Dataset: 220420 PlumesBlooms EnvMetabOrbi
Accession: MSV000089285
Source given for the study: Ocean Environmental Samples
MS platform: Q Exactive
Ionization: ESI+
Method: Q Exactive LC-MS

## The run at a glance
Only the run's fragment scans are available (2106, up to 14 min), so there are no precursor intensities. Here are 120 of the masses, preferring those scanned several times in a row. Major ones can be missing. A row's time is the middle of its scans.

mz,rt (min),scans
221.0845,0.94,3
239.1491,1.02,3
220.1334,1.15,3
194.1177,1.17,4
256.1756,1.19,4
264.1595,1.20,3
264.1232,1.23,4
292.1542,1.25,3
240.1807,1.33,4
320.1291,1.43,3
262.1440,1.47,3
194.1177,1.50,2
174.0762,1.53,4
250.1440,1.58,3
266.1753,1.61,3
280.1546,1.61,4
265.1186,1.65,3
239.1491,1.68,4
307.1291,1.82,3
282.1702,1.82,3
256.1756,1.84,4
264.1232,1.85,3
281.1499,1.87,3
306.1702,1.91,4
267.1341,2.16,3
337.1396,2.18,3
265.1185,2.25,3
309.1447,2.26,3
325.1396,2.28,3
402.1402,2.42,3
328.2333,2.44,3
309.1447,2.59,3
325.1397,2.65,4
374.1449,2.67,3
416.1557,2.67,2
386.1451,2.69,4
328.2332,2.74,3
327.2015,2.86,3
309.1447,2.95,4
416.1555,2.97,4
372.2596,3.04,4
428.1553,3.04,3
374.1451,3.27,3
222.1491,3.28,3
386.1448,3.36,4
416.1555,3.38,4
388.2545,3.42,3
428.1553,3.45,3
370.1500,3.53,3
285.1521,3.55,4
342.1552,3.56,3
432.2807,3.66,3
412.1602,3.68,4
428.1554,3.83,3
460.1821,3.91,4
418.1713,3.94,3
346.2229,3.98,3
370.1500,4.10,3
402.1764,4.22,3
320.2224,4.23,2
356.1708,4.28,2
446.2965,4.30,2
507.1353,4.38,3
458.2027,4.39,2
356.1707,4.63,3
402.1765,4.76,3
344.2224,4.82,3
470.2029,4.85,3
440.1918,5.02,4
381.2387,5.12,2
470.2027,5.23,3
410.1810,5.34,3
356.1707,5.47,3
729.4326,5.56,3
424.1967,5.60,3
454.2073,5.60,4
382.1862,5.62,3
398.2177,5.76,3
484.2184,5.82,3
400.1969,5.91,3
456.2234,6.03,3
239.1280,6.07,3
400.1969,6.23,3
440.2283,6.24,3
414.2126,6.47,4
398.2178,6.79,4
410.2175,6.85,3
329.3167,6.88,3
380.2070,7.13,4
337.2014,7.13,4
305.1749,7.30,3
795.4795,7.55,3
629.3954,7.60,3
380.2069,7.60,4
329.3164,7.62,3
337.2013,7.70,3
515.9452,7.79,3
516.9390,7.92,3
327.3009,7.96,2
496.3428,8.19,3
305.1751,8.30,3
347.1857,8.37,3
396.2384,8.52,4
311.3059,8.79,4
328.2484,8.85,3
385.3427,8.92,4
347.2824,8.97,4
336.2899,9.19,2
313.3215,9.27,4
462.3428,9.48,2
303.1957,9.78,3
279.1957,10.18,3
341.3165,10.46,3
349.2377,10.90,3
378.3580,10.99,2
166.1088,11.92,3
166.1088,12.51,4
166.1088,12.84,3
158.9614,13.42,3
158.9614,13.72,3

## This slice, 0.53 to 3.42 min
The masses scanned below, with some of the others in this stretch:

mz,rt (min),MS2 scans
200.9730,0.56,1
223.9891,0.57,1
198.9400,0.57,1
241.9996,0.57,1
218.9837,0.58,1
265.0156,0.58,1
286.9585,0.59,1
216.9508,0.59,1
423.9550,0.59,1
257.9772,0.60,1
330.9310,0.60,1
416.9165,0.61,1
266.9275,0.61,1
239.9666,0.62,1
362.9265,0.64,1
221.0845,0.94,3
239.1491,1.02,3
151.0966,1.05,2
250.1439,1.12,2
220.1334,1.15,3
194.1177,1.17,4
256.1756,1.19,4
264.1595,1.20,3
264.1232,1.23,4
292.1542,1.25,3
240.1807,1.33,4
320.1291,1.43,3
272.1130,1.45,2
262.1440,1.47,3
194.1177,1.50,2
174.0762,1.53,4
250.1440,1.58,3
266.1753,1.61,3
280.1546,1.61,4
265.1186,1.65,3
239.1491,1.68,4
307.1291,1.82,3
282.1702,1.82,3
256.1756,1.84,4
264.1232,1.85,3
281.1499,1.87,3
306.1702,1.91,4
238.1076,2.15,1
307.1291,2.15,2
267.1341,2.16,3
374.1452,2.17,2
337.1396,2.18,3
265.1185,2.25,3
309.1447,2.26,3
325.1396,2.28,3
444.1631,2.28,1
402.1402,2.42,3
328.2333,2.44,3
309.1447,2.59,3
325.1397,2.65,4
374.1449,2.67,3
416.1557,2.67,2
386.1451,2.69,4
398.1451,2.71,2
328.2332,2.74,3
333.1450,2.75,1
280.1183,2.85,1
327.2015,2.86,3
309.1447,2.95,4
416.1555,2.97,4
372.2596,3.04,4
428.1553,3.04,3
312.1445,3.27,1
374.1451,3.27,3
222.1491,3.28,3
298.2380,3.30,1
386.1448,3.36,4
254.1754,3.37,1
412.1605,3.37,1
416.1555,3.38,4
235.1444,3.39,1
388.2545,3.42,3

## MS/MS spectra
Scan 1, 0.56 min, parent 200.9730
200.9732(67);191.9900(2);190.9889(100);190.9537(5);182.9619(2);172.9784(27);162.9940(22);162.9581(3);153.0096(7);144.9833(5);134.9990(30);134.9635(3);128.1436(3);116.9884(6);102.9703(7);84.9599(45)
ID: Likely calcium adduct ion: CaC8H3NO3+. (p = 0.93)

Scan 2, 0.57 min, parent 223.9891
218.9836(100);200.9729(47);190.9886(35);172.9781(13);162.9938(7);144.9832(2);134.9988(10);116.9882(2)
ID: Reads as metal adduct ion. (p = 0.58)

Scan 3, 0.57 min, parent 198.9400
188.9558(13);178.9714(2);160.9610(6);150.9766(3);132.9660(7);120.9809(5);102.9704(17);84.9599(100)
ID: Reads as inorganic or metal-containing ion. (p = 0.80)

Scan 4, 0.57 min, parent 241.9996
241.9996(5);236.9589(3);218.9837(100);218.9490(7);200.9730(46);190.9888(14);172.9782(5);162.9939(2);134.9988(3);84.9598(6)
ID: Reads as inorganic or metal-containing ion. (p = 0.80)

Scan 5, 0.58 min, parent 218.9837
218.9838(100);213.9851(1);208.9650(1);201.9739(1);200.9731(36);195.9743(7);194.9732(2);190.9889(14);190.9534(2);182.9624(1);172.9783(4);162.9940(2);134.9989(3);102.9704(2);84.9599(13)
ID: Reads as inorganic or metal-containing ion. (p = 0.80)

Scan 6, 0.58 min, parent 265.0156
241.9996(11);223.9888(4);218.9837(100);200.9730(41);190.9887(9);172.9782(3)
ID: Reads as metal adduct ion. (p = 0.66)

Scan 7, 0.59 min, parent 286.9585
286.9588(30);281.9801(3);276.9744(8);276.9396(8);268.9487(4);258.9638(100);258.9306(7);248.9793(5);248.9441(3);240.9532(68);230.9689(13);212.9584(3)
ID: Reads as inorganic or metal-containing ion. (p = 0.80)

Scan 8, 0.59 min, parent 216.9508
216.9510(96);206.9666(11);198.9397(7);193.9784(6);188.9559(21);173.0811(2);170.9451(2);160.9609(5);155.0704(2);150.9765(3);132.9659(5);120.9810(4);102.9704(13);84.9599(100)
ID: Reads as inorganic or metal-containing ion. (p = 0.80)

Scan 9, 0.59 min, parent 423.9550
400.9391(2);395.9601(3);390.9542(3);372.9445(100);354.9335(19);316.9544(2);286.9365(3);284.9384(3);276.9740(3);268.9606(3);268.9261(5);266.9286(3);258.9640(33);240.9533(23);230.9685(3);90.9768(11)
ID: Reads as inorganic or metal-containing ion. (p = 0.80)

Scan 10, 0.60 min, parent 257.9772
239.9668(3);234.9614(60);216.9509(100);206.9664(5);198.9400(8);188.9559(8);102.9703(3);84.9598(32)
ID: Reads as inorganic or metal-containing ion. (p = 0.80)

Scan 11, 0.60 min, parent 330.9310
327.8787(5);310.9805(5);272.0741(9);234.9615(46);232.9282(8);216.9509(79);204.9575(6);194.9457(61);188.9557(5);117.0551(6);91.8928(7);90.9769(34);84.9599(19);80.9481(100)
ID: Reads as inorganic or metal-containing ion. (p = 0.80)

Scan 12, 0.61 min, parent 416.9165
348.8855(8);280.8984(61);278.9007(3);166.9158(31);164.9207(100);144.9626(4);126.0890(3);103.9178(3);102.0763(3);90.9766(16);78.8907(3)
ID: Reads as inorganic or metal-containing ion. (p = 0.80)

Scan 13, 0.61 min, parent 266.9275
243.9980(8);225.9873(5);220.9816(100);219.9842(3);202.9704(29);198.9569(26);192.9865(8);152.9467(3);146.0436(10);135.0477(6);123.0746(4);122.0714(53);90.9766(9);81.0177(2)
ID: Reads as inorganic or metal-containing ion. (p = 0.80)

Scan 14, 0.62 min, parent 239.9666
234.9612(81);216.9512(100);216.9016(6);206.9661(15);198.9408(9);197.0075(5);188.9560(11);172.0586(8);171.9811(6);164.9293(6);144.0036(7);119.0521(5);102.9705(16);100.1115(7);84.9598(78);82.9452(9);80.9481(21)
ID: Reads as inorganic or metal-containing ion. (p = 0.80)

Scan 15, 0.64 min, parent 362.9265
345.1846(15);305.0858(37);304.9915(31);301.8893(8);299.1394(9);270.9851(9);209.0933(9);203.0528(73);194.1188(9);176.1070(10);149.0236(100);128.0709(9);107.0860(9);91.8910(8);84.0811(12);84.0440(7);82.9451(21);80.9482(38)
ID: Reads as salt cluster ion. A better scan would help confirm this. (p = 0.78)

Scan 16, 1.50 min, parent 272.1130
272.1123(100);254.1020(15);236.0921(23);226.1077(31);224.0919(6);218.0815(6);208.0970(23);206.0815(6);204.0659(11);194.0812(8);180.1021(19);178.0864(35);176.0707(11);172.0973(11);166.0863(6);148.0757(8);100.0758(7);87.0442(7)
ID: Ion C12H18NO6+, likely [M+H]+ of C12H17NO6; structure open. (p = 0.89).
Assigned peaks: m/z 272.1123 precursor | m/z 254.1020 C12H16NO5+ (H2O lost) | m/z 236.0921 C12H14NO4+ (2 H2O lost) | m/z 226.1077 C11H16NO4+ (CH2O2 lost) | m/z 224.0919 C11H14NO4+ (CH4O2 lost) | m/z 218.0815 C12H12NO3+ (3 H2O lost) | m/z 208.0970 C11H14NO3+ (CH2O2 + H2O lost) | m/z 206.0815 C11H12NO3+ | m/z 204.0659 C11H10NO3+ | m/z 194.0812 C10H12NO3+ (C2H6O3 lost) | m/z 180.1021 C10H14NO2+ (C2H4O4 lost) | m/z 178.0864 C10H12NO2+ (C2H6O4 lost) | m/z 176.0707 C10H10NO2+ | m/z 172.0973 C8H14NO3+ | m/z 166.0863 C9H12NO2+ | m/z 148.0757 C9H10NO+ | m/z 100.0758 C5H10NO+ | m/z 87.0442 C4H7O2+

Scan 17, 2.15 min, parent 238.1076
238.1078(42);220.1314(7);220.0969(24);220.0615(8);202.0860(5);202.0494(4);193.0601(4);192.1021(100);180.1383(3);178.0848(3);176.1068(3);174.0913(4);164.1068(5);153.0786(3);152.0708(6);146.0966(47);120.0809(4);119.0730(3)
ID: Ion C12H16NO4+, likely [M+H]+ of C12H15NO4; structure open. (p = 0.97). Class: Carboxylic acids and derivatives.
Assigned peaks: m/z 238.1078 precursor | m/z 220.0969 C12H14NO3+ (H2O lost) | m/z 202.0860 C12H12NO2+ (2 H2O lost) | m/z 192.1021 C11H14NO2+ (CH2O2 lost) | m/z 164.1068 C10H14NO+ (C2H2O3 lost) | m/z 152.0708 C8H10NO2+ (C4H6O2 lost) | m/z 146.0966 C10H12N+ (C2H4O4 lost) | m/z 120.0809 C8H10N+

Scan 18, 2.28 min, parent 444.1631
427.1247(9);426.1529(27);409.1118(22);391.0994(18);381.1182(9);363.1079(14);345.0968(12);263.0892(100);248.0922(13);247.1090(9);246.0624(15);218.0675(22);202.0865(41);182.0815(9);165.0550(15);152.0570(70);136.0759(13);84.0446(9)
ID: Ion C19H22N7O6+, likely [M+H]+ of C19H21N7O6; structure open. (p = 0.94). Class: Carboxylic acids and derivatives.
Assigned peaks: m/z 426.1529 C19H20N7O5+ (H2O lost) | m/z 363.1079 C17H13N7O3+• | m/z 263.0892 C10H11N6O3+ | m/z 248.0922 C13H14NO4+ | m/z 246.0624 C10H8N5O3+ | m/z 218.0675 C9H8N5O2+ | m/z 202.0865 C12H12NO2+ | m/z 182.0815 C9H12NO3+ | m/z 165.0550 C9H9O3+ | m/z 152.0570 C5H6N5O+ | m/z 136.0759 C8H10NO+ | m/z 84.0446 C4H6NO+

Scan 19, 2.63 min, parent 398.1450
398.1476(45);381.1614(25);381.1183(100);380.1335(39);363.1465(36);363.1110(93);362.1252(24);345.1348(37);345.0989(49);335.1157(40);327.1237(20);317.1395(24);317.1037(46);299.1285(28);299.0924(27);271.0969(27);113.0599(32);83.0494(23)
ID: Composition C18H24NO9+; not identified further. (p = 0.99).
Assigned peaks: m/z 398.1476 precursor | m/z 381.1183 C18H21O9+ (NH3 lost) | m/z 380.1335 C18H22NO8+ (H2O lost) | m/z 299.0924 C17H15O5+ | m/z 271.0969 C16H15O4+ | m/z 113.0599 C6H9O2+ | m/z 83.0494 C5H7O+

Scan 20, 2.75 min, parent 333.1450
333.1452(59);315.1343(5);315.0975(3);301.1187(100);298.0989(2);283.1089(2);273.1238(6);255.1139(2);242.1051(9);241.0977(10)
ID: Ion C17H21N2O5+, likely [M+H]+ of C17H20N2O5; structure open. (p = 0.89).
Assigned peaks: m/z 333.1452 precursor | m/z 315.1343 C17H19N2O4+ (H2O lost) | m/z 301.1187 C16H17N2O4+ (CH4O lost) | m/z 273.1238 C15H17N2O3+ (C2H4O2 lost) | m/z 241.0977 C14H13N2O2+ (C3H8O3 lost)

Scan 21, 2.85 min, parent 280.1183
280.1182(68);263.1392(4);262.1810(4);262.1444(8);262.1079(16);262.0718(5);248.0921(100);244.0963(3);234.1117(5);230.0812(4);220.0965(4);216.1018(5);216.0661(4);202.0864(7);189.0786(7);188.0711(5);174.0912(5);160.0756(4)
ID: Composition C14H18NO5+; not identified further. (p = 1.00).
Assigned peaks: m/z 280.1182 precursor | m/z 262.1079 C14H16NO4+ (H2O lost) | m/z 248.0921 C13H14NO4+ (CH4O lost) | m/z 230.0812 C13H12NO3+ | m/z 220.0965 C12H14NO3+ (C2H4O2 lost) | m/z 216.1018 C13H14NO2+ (CH2O2 + H2O lost) | m/z 216.0661 C12H10NO3+ | m/z 202.0864 C12H12NO2+ (C2H6O3 lost) | m/z 188.0711 C11H10NO2+ (C3H8O3 lost) | m/z 174.0912 C11H12NO+

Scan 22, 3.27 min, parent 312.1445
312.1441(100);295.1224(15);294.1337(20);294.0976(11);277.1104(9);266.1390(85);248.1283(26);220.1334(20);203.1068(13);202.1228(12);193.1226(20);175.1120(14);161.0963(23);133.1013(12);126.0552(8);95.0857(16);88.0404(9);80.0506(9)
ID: [M+H]+ of 3-Pyrrolidineacetic acid, 2-carboxy-4-[(1Z,3E,5R)-5-carboxy-1-methyl-1,3-hexadien-1-yl]-, (2S,3S,4S)- (C15H21NO6); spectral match. CC(=CC=CC(C)C(=O)O)C1CNC(C(=O)O)C1CC(=O)O.
Assigned peaks: m/z 312.1441 precursor | m/z 294.1337 C15H20NO5+ (H2O lost) | m/z 266.1390 C14H20NO4+ (CH2O2 lost) | m/z 248.1283 C14H18NO3+ (CH2O2 + H2O lost) | m/z 220.1334 C13H18NO2+ (C2H4O4 lost) | m/z 203.1068 C13H15O2+ | m/z 202.1228 C13H16NO+ | m/z 193.1226 C12H17O2+ | m/z 175.1120 C12H15O+ | m/z 161.0963 C11H13O+ | m/z 133.1013 C10H13+ | m/z 126.0552 C6H8NO2+ | m/z 95.0857 C7H11+ | m/z 88.0404 C3H6NO2+

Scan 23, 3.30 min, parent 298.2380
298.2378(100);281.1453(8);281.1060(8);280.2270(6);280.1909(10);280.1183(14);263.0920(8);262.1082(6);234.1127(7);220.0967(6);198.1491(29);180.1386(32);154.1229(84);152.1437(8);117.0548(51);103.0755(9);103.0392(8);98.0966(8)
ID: Ion C17H32NO3+, likely [M+H]+ of C17H31NO3; structure open. (p = 0.84).
Assigned peaks: m/z 298.2378 precursor | m/z 280.2270 C17H30NO2+ (H2O lost) | m/z 198.1491 C11H20NO2+ | m/z 180.1386 C11H18NO+ | m/z 154.1229 C9H16NO+ | m/z 152.1437 C10H18N+ | m/z 117.0548 C5H9O3+ | m/z 103.0755 C5H11O2+ | m/z 103.0392 C4H7O3+ | m/z 98.0966 C6H12N+

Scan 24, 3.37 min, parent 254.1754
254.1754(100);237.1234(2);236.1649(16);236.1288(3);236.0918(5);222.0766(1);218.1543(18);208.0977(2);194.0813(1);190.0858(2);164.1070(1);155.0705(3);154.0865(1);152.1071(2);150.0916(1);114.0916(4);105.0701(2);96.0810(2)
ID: Ion C14H24NO3+, likely [M+H]+ of C14H23NO3; structure open. (p = 0.84).
Assigned peaks: m/z 254.1754 precursor | m/z 236.1649 C14H22NO2+ (H2O lost) | m/z 218.1543 C14H20NO+ (2 H2O lost) | m/z 164.1070 C10H14NO+ (C4H10O2 lost) | m/z 155.0705 C8H11O3+ (C6H13N lost) | m/z 154.0865 C8H12NO2+ | m/z 152.1071 C9H14NO+ | m/z 150.0916 C9H12NO+ | m/z 114.0916 C6H12NO+ | m/z 105.0701 C8H9+ | m/z 96.0810 C6H10N+

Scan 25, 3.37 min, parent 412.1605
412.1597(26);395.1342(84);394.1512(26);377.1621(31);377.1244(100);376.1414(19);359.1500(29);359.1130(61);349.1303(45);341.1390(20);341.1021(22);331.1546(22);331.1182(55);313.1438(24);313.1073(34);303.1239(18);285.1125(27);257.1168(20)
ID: Composition C19H26NO9+; not identified further. (p = 0.99).
Assigned peaks: m/z 412.1597 precursor | m/z 395.1342 C19H23O9+ (NH3 lost) | m/z 394.1512 C19H24NO8+ (H2O lost) | m/z 377.1244 C19H21O8+ (H2O + NH3 lost) | m/z 359.1130 C19H19O7+ (2 H2O + NH3 lost) | m/z 341.1021 C19H17O6+ | m/z 331.1182 C18H19O6+ | m/z 313.1073 C18H17O5+ | m/z 303.1239 C17H19O5+ | m/z 285.1125 C17H17O4+ | m/z 257.1168 C16H17O3+

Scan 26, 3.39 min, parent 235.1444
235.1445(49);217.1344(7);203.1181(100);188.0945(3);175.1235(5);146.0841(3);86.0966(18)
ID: Ion C13H19N2O2+, likely [M+H]+ of C13H18N2O2; structure open. (p = 0.73).
Assigned peaks: m/z 235.1445 precursor | m/z 217.1344 C13H17N2O+ (H2O lost) | m/z 203.1181 C12H15N2O+ (CH4O lost) | m/z 175.1235 C11H15N2+ (C2H4O2 lost) | m/z 86.0966 C5H12N+

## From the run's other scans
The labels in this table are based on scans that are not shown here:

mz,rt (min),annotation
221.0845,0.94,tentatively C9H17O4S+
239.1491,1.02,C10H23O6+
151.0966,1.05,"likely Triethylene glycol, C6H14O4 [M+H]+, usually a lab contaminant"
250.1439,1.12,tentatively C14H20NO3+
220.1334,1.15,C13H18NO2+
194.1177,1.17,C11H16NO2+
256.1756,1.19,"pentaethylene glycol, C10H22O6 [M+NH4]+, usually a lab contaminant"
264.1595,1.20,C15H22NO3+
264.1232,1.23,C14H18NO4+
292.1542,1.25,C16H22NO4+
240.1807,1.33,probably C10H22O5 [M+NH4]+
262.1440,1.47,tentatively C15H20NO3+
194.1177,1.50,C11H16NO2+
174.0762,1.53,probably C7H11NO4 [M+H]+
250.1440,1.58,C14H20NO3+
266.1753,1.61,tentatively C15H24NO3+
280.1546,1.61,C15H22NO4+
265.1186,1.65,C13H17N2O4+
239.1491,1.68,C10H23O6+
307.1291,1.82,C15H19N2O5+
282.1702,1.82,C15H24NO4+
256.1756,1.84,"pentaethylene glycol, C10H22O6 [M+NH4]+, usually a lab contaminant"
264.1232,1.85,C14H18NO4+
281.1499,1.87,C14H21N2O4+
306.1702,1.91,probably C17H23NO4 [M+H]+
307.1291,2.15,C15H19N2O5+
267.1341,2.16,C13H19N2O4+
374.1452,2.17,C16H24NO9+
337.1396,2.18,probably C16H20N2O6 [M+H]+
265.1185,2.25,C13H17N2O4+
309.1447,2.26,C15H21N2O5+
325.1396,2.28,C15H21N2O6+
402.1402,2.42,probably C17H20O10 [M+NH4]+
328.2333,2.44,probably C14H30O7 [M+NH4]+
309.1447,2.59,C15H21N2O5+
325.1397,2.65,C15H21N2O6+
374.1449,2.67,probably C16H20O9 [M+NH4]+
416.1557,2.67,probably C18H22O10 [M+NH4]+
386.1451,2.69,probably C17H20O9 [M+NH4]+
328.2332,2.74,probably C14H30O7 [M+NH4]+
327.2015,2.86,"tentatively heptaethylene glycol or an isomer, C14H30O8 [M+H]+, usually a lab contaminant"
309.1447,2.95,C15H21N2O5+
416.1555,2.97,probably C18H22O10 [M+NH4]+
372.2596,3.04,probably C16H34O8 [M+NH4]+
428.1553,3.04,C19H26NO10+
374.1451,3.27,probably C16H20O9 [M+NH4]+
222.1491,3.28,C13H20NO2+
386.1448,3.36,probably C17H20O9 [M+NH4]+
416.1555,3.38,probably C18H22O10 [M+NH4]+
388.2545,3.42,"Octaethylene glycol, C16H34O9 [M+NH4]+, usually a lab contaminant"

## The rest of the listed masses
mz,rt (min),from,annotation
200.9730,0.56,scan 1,probably a calcium adduct ion
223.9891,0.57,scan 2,probably a metal adduct ion
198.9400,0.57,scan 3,probably an inorganic or metal-containing ion
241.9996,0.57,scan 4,probably an inorganic or metal-containing ion
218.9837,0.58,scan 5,probably an inorganic or metal-containing ion
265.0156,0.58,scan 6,probably a metal adduct ion
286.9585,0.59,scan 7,probably an inorganic or metal-containing ion
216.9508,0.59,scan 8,probably an inorganic or metal-containing ion
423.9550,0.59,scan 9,probably an inorganic or metal-containing ion
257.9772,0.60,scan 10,probably an inorganic or metal-containing ion
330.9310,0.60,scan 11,probably an inorganic or metal-containing ion
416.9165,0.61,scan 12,probably an inorganic or metal-containing ion
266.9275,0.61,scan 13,probably an inorganic or metal-containing ion
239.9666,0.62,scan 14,probably an inorganic or metal-containing ion
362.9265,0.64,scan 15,probably a salt cluster ion
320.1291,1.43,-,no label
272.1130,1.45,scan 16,probably C12H17NO6 [M+H]+
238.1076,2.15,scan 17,probably C12H15NO4 [M+H]+
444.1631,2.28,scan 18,probably C19H21N7O6 [M+H]+
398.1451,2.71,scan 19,C18H24NO9+
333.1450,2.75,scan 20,probably C17H20N2O5 [M+H]+
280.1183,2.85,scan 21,C14H18NO5+
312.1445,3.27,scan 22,"putatively 3-Pyrrolidineacetic acid, 2-carboxy-4-[(1Z,3E,5R)-5-carboxy-1-methyl-1,3-hexadien-1-yl]-, (2S,3S,4S)-, C15H21NO6 [M+H]+"
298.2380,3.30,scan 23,probably C17H31NO3 [M+H]+
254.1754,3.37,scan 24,probably C14H23NO3 [M+H]+
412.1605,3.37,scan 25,C19H26NO9+
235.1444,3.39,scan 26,probably C13H18N2O2 [M+H]+